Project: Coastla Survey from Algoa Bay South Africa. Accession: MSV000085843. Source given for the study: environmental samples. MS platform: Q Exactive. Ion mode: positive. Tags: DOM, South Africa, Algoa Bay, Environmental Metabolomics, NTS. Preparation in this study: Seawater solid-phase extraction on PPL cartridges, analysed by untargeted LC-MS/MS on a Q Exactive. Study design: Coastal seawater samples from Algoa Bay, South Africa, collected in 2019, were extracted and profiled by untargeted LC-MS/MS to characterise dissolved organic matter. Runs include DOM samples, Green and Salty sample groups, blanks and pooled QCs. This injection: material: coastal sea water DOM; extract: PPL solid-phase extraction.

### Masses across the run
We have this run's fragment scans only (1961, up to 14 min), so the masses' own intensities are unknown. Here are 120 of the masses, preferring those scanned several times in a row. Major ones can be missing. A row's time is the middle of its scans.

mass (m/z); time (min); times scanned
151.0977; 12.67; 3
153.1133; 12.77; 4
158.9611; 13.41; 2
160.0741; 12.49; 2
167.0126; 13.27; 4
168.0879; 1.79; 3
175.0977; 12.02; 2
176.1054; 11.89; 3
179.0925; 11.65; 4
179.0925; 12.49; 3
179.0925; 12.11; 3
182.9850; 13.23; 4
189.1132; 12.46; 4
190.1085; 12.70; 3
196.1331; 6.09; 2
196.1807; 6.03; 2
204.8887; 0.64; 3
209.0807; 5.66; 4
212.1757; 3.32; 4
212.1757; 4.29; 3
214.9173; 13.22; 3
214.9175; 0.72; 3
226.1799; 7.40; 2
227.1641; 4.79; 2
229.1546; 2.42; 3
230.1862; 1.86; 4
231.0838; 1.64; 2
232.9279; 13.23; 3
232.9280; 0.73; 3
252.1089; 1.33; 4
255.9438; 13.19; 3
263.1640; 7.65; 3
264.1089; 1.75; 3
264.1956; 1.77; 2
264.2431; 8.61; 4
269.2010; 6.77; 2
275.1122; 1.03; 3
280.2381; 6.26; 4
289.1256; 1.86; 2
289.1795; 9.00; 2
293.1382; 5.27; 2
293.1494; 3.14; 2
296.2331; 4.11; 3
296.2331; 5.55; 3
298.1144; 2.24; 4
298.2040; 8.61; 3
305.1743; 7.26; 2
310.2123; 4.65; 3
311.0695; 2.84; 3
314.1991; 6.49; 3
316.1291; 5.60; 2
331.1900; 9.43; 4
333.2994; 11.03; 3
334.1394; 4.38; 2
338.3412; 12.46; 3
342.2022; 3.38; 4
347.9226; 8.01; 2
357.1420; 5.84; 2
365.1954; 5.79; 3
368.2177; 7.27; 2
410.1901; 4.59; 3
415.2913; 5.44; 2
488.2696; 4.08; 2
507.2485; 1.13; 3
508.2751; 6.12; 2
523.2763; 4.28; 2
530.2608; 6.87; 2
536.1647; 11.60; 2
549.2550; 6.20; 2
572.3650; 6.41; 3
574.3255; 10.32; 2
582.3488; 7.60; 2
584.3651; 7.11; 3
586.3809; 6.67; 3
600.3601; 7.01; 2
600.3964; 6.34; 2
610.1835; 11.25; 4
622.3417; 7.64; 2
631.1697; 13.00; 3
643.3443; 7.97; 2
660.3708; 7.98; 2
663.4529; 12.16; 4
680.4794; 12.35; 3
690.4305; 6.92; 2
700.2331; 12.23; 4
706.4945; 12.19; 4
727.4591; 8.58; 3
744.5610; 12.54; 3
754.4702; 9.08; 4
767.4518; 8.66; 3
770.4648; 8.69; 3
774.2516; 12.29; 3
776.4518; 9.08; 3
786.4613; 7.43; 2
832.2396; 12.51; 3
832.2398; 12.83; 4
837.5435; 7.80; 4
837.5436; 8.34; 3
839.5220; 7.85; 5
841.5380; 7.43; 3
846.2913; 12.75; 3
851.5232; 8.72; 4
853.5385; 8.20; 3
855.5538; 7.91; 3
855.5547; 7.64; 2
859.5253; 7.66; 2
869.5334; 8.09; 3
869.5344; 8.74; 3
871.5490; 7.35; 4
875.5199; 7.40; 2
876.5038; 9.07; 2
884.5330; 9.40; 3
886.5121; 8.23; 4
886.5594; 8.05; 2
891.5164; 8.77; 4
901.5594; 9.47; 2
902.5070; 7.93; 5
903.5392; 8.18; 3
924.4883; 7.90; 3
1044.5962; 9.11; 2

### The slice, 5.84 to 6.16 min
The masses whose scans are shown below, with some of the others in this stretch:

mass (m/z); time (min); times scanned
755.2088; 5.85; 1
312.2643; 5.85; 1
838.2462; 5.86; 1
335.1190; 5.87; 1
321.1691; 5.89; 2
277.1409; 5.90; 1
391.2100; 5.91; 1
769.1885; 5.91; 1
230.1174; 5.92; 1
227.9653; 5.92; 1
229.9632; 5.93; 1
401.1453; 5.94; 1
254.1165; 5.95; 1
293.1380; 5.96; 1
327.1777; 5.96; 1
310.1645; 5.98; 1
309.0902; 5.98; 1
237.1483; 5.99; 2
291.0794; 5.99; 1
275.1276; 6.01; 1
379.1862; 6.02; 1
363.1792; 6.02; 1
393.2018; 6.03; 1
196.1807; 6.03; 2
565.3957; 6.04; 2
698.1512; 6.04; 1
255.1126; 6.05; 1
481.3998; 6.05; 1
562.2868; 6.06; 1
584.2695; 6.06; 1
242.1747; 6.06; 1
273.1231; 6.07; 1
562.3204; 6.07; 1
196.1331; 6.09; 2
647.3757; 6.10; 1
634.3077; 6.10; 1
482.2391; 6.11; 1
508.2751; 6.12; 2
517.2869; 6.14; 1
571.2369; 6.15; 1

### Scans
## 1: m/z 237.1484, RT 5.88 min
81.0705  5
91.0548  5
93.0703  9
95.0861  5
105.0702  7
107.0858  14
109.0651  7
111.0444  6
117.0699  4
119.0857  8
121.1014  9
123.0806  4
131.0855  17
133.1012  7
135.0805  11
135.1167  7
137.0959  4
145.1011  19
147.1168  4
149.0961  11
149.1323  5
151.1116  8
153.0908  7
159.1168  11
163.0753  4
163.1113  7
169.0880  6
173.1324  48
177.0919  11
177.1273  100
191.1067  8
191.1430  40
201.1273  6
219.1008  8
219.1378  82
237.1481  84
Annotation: The ion is C14H21O3+.
Assigned peaks:
81.0705: C6H9+
91.0548: C7H7+
93.0703: C7H9+
95.0861: C7H11+
105.0702: C8H9+
107.0858: C8H11+
109.0651: C7H9O+
111.0444: C6H7O2+
119.0857: C9H11+
121.1014: C9H13+
123.0806: C8H11O+
131.0855: C10H11+
133.1012: C10H13+
135.0805: C9H11O+
135.1167: C10H15+
137.0959: C9H13O+
145.1011: C11H13+
147.1168: C11H15+
149.0961: C10H13O+
149.1323: C11H17+
151.1116: C10H15O+
153.0908: C9H13O2+
159.1168: C12H15+
163.0753: C10H11O2+
163.1113: C11H15O+
173.1324: C13H17+
177.0919: C11H13O2+
177.1273: C12H17O+
191.1067: C12H15O2+
191.1430: C13H19O+
201.1273: C14H17O+
219.1378: C14H19O2+
237.1481: C14H21O3+ (precursor)

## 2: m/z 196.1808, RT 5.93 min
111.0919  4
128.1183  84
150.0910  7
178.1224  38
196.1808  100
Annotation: Mass differences fit C5H8 to 128.1183. Low-mass fragments fit 128.1183 C6H14N3+.

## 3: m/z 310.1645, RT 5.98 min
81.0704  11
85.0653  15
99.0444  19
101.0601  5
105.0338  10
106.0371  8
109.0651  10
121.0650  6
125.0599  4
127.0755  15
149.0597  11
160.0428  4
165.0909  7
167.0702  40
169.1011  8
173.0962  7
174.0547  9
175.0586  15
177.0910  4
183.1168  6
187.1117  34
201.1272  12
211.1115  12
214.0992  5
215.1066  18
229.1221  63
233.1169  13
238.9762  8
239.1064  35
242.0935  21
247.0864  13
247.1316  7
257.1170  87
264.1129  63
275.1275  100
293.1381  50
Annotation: C16H24NO5+; most likely C16H20O5 as [M+NH4]+. No structure assigned.
Assigned peaks:
81.0704: C6H9+
85.0653: C5H9O+
99.0444: C5H7O2+
101.0601: C5H9O2+
105.0338: C7H5O+
109.0651: C7H9O+
121.0650: C8H9O+
125.0599: C7H9O2+
127.0755: C7H11O2+
149.0597: C9H9O2+
165.0909: C10H13O2+
167.0702: C9H11O3+
169.1011: C13H13+
173.0962: C12H13O+
183.1168: C14H15+
187.1117: C13H15O+
201.1272: C14H17O+
211.1115: C15H15O+
215.1066: C14H15O2+
229.1221: C15H17O2+
233.1169: C14H17O3+
239.1064: C16H15O2+
242.0935: C15H14O3+•
257.1170: C16H17O3+
275.1275: C16H19O4+
293.1381: C16H21O5+

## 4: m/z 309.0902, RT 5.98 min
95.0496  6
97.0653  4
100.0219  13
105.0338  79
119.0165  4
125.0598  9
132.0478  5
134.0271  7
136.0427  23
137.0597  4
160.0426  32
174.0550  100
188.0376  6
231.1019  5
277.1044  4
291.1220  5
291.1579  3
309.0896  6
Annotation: C14H17N2O4S+; most likely C14H16N2O4S as [M+H]+. No structure assigned.
Assigned peaks:
95.0496: C6H7O+
97.0653: C6H9O+
100.0219: C4H6NS+
105.0338: C7H5O+
119.0165: C4H7O2S+
125.0598: C7H9O2+
132.0478: C5H10NOS+
134.0271: C4H8NO2S+
136.0427: C4H10NO2S+
160.0426: C6H10NO2S+
174.0550: C10H8NO2+
188.0376: C7H10NO3S+
231.1019: C14H15O3+
309.0896: C14H17N2O4S+ (precursor)

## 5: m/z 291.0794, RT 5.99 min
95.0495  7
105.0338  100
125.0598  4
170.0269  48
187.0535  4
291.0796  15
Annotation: C14H15N2O3S+; most likely C14H14N2O3S as [M+H]+. No structure assigned.
Assigned peaks:
95.0495: C6H7O+
105.0338: C7H5O+
170.0269: C7H8NO2S+
187.0535: C7H11N2O2S+
291.0796: C14H15N2O3S+ (precursor)

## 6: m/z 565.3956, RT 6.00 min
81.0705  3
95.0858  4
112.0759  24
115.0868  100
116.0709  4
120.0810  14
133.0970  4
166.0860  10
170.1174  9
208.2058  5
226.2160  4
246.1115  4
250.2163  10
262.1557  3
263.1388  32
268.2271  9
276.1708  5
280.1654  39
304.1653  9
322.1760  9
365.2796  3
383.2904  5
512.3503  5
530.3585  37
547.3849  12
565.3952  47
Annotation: Best ion formula, uncertain: C30H53N4O6+.
Assigned peaks:
95.0858: C7H11+
112.0759: C6H10NO+
115.0868: C5H11N2O+
120.0810: C8H10N+
166.0860: C9H12NO2+
170.1174: C9H16NO2+
208.2058: C14H26N+
250.2163: C16H28NO+
263.1388: C14H19N2O3+
268.2271: C16H30NO2+
276.1708: C15H22N3O2+
280.1654: C14H22N3O3+
304.1653: C16H22N3O3+
322.1760: C16H24N3O4+
383.2904: C21H39N2O4+
512.3503: C30H46N3O4+
530.3585: C30H48N3O5+
547.3849: C30H51N4O5+
565.3952: C30H53N4O6+ (precursor)

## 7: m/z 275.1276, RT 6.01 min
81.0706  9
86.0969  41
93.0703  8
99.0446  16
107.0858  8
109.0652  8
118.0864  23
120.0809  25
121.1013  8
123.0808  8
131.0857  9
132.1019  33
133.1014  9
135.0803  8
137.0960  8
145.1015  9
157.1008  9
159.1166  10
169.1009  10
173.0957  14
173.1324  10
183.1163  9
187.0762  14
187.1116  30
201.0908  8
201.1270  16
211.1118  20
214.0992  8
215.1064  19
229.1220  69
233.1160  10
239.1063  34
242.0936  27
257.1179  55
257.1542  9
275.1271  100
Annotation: Appears at about the same time as scan 3, and the two masses fit one molecule, C16H20O5, as [M+NH4]+ there and [M+H-H2O]+ here. Going by this scan only: Mass differences fit H2O to 257.1179, 2 H2O to 239.1063, CH2O2 to 229.1220, CH2O2 + H2O to 211.1118. Low-mass fragments fit 173.1324 C13H17+, 145.1015 C11H13+, 137.0960 C9H13O+, 133.1014 C10H13+, 132.1019 C6H14NO2+, 131.0857 C10H11+, 123.0808 C8H11O+, 121.1013 C9H13+, 120.0809 C8H10N+, 118.0864 C5H12NO2+, 109.0652 C7H9O+, 107.0858 C8H11+, 99.0446 C5H7O2+, 93.0703 C7H9+, 86.0969 C5H12N+, 81.0706 C6H9+.

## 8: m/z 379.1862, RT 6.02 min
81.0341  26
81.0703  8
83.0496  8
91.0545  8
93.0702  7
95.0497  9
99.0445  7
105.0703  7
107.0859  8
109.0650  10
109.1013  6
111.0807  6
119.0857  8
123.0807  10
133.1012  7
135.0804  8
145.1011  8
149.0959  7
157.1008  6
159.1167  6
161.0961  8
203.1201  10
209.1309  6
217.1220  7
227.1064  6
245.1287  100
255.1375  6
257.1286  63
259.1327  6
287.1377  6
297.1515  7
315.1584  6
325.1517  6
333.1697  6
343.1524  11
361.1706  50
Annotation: C19H27N2O6+; most likely C19H26N2O6 as [M+H]+. No structure assigned. This scan alone may not settle the call.
Ranked candidates for C19H26N2O6 [M+H]+:
Cc1cc2c3c(c1C)C(C)CCn3c(=O)c(=O)n2CC(O)C(O)C(O)CO, p=0.39
CC(O)C(O)C(O)C(O)C1N2CC3(C)CN1CC1(C=C(C=O)C(=O)C=C31)C2 (in silico), p=0.04
something else, p=0.57
Assigned peaks:
81.0341: C5H5O+
81.0703: C6H9+
83.0496: C5H7O+
91.0545: C7H7+
93.0702: C7H9+
95.0497: C6H7O+
99.0445: C5H7O2+
105.0703: C8H9+
107.0859: C8H11+
109.0650: C7H9O+
109.1013: C8H13+
111.0807: C7H11O+
119.0857: C9H11+
123.0807: C8H11O+
133.1012: C10H13+
135.0804: C9H11O+
145.1011: C11H13+
149.0959: C10H13O+
157.1008: C12H13+
159.1167: C12H15+
161.0961: C11H13O+
217.1220: C14H17O2+
227.1064: C15H15O2+
245.1287: C14H17N2O2+
257.1286: C15H17N2O2+

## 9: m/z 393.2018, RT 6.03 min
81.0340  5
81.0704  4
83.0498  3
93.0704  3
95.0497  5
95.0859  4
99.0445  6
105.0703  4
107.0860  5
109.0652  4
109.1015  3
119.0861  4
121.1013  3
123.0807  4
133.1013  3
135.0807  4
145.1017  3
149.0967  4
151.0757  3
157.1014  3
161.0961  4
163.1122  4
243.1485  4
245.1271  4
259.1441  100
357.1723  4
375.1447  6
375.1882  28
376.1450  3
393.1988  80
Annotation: Ranked ion formulas (unconfirmed): C20H29N2O6+, score 0.86. The first would be C20H28N2O6 as [M+H]+. Under C20H29N2O6+: assigned product ions: 259.1441 C15H19N2O2+, 149.0967 C10H13O+, 135.0807 C9H11O+, 119.0861 C9H11+, 109.0652 C7H9O+, 107.0860 C8H11+, 99.0445 C5H7O2+, 95.0859 C7H11+, 95.0497 C6H7O+, 81.0704 C6H9+, 81.0340 C5H5O+.

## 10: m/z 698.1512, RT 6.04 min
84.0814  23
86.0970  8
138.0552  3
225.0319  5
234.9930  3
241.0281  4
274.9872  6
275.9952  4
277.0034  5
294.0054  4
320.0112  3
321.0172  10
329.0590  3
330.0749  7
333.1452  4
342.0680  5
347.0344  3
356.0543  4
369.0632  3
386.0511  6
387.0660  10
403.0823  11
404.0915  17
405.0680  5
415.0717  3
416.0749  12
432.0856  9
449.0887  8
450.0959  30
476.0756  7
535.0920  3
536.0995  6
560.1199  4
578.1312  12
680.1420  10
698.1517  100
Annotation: Formula C23H26F3N7O15 ([M+H]+), rings plus double bonds: 13. No structure assigned.
Assigned peaks:
84.0814: C5H10N+
86.0970: C5H12N+
138.0552: C7H8NO2+
277.0034: C4H4F3N4O7+
536.0995: C17H17F3N7O10+
680.1420: C23H25F3N7O14+
698.1517: C23H27F3N7O15+ (precursor)

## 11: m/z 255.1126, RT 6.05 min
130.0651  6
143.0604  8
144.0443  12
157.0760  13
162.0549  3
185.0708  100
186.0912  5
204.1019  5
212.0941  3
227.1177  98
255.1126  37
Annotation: The ion is C15H15N2O2+. Class: Indoles and derivatives.
Assigned peaks:
130.0651: C9H8N+
143.0604: C9H7N2+
144.0443: C9H6NO+
157.0760: C10H9N2+
185.0708: C11H9N2O+
186.0912: C12H12NO+
227.1177: C14H15N2O+
255.1126: C15H15N2O2+ (precursor)

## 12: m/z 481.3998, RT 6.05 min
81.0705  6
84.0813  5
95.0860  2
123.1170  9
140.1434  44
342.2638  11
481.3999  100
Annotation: The ion is C28H53N2O4+. Class: Fatty Acyls.
Assigned peaks:
81.0705: C6H9+
84.0813: C5H10N+
123.1170: C9H15+
140.1434: C9H18N+
342.2638: C19H36NO4+
481.3999: C28H53N2O4+ (precursor)

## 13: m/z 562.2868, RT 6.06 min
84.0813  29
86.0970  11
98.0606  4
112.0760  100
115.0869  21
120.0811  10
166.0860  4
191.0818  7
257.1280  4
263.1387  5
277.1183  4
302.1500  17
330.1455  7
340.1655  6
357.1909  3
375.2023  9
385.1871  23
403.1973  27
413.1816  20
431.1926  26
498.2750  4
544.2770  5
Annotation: Low-mass fragments fit 120.0811 C8H10N+, 115.0869 C5H11N2O+, 112.0760 C6H10NO+, 86.0970 C5H12N+, 84.0813 C5H10N+. Ranked ion formulas (unconfirmed): C27H40N5O8+, score 0.32.

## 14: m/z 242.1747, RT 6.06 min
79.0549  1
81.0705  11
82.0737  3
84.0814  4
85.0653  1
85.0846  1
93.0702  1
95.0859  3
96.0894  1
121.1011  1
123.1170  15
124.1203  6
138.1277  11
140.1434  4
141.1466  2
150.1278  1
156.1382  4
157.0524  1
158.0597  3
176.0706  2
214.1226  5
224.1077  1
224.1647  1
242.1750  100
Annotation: C13H24NO3+; most likely C13H23NO3 as [M+H]+. No structure assigned.
Ranked candidates for C13H23NO3 [M+H]+:
CC1(C)CC(OC(=O)C2CC2)CC(C)(C)N1O, p=0.10
C=C(C)C(=O)OC1CC(C)(C)N(O)C(C)(C)C1, p=0.05
something else, p=0.85
Assigned peaks:
79.0549: C6H7+
81.0705: C6H9+
84.0814: C5H10N+
95.0859: C7H11+
121.1011: C9H13+
123.1170: C9H15+
138.1277: C9H16N+
140.1434: C9H18N+
150.1278: C10H16N+
156.1382: C9H18NO+
224.1647: C13H22NO2+
242.1750: C13H24NO3+ (precursor)

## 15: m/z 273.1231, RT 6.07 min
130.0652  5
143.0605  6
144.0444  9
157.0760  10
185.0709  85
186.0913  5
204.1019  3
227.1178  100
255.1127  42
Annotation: C15H17N2O3+; most likely C15H16N2O3 as [M+H]+. No structure assigned.
Assigned peaks:
130.0652: C9H8N+
143.0605: C9H7N2+
144.0444: C9H6NO+
157.0760: C10H9N2+
185.0709: C11H9N2O+
186.0913: C12H12NO+
227.1178: C14H15N2O+
255.1127: C15H15N2O2+

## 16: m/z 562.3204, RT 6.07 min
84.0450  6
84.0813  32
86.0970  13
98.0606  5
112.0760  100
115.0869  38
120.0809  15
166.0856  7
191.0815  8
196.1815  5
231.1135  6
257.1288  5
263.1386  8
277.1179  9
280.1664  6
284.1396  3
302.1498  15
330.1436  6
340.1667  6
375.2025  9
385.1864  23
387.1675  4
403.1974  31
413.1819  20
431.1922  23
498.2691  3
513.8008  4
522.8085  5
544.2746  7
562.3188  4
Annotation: Low-mass fragments fit 120.0809 C8H10N+, 115.0869 C5H11N2O+, 112.0760 C6H10NO+, 86.0970 C5H12N+, 84.0813 C5H10N+, 84.0450 C4H6NO+.

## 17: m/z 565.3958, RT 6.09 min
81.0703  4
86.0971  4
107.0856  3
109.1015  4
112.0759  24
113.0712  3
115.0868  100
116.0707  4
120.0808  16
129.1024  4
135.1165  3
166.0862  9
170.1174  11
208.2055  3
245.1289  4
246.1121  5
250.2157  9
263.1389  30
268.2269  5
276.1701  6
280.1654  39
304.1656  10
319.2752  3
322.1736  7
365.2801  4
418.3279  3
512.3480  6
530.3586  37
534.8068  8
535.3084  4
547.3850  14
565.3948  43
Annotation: Best ion formula, uncertain: C30H53N4O6+.
Assigned peaks:
112.0759: C6H10NO+
115.0868: C5H11N2O+
116.0707: C5H10NO2+
120.0808: C8H10N+
166.0862: C9H12NO2+
170.1174: C9H16NO2+
263.1389: C14H19N2O3+
268.2269: C16H30NO2+
280.1654: C14H22N3O3+
304.1656: C16H22N3O3+
512.3480: C30H46N3O4+
530.3586: C30H48N3O5+
547.3850: C30H51N4O5+
565.3948: C30H53N4O6+ (precursor)

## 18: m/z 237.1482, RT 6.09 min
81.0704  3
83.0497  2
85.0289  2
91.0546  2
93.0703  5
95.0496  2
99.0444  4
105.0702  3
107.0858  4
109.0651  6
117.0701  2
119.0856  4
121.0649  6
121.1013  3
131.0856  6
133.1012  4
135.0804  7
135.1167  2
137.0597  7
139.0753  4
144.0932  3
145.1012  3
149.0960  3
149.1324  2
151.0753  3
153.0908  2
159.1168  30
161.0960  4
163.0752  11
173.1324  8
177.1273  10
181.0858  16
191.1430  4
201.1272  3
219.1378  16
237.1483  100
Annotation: C14H21O3+; most likely C14H20O3 as [M+H]+. No structure assigned.
Assigned peaks:
81.0704: C6H9+
83.0497: C5H7O+
85.0289: C4H5O2+
91.0546: C7H7+
93.0703: C7H9+
95.0496: C6H7O+
99.0444: C5H7O2+
105.0702: C8H9+
107.0858: C8H11+
109.0651: C7H9O+
117.0701: C9H9+
119.0856: C9H11+
121.0649: C8H9O+
121.1013: C9H13+
131.0856: C10H11+
133.1012: C10H13+
135.0804: C9H11O+
135.1167: C10H15+
137.0597: C8H9O2+
139.0753: C8H11O2+
145.1012: C11H13+
149.0960: C10H13O+
149.1324: C11H17+
151.0753: C9H11O2+
153.0908: C9H13O2+
159.1168: C12H15+
161.0960: C11H13O+
163.0752: C10H11O2+
173.1324: C13H17+
177.1273: C12H17O+
181.0858: C10H13O3+
191.1430: C13H19O+
201.1272: C14H17O+
219.1378: C14H19O2+
237.1483: C14H21O3+ (precursor)

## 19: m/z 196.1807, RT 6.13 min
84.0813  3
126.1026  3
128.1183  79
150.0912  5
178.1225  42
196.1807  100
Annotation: Mass differences fit C5H8 to 128.1183. Low-mass fragments fit 128.1183 C6H14N3+.

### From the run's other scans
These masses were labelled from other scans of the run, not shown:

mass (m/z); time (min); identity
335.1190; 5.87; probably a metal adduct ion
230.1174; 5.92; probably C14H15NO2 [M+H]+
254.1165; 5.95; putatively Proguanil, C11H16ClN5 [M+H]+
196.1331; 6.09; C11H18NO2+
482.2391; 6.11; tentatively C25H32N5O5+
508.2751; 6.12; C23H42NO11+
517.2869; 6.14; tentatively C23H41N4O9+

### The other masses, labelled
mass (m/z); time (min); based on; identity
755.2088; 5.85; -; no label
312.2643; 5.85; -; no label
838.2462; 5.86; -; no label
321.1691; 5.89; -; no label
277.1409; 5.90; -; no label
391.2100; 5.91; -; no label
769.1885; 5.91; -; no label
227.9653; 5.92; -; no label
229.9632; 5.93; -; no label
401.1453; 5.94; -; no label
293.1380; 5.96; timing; probably [M+H]+ of the molecule that gives 310.1645 (C16H20O5)
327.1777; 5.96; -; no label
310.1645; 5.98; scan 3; probably C16H20O5 [M+NH4]+
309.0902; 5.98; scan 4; probably C14H16N2O4S [M+H]+
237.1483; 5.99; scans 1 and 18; probably C14H20O3 [M+H]+
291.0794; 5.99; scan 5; probably C14H14N2O3S [M+H]+
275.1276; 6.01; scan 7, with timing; probably [M+H-H2O]+ of the molecule that gives 310.1645 (C16H20O5)
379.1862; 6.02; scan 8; probably C19H26N2O6 [M+H]+
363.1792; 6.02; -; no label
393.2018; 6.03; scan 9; no label
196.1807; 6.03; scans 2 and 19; no label
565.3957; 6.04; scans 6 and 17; tentatively C30H53N4O6+
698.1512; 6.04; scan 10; probably C23H26F3N7O15 [M+H]+
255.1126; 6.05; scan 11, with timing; probably [M+H-H2O]+ of the molecule that gives 273.1231 (C15H16N2O3)
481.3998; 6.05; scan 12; C28H53N2O4+
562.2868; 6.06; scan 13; no label
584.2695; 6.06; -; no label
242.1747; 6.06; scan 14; probably C13H23NO3 [M+H]+
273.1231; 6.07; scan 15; probably C15H16N2O3 [M+H]+
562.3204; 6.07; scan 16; no label
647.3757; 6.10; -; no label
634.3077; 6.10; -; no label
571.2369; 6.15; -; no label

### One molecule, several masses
- At 5.98 min, 3 masses probably come from one molecule, C16H20O5: 310.1645 [M+NH4]+, 293.1380 [M+H]+ and 275.1276 [M+H-H2O]+.
- At 6.07 min, 2 masses probably come from one molecule, C15H16N2O3: 273.1231 [M+H]+ and 255.1126 [M+H-H2O]+.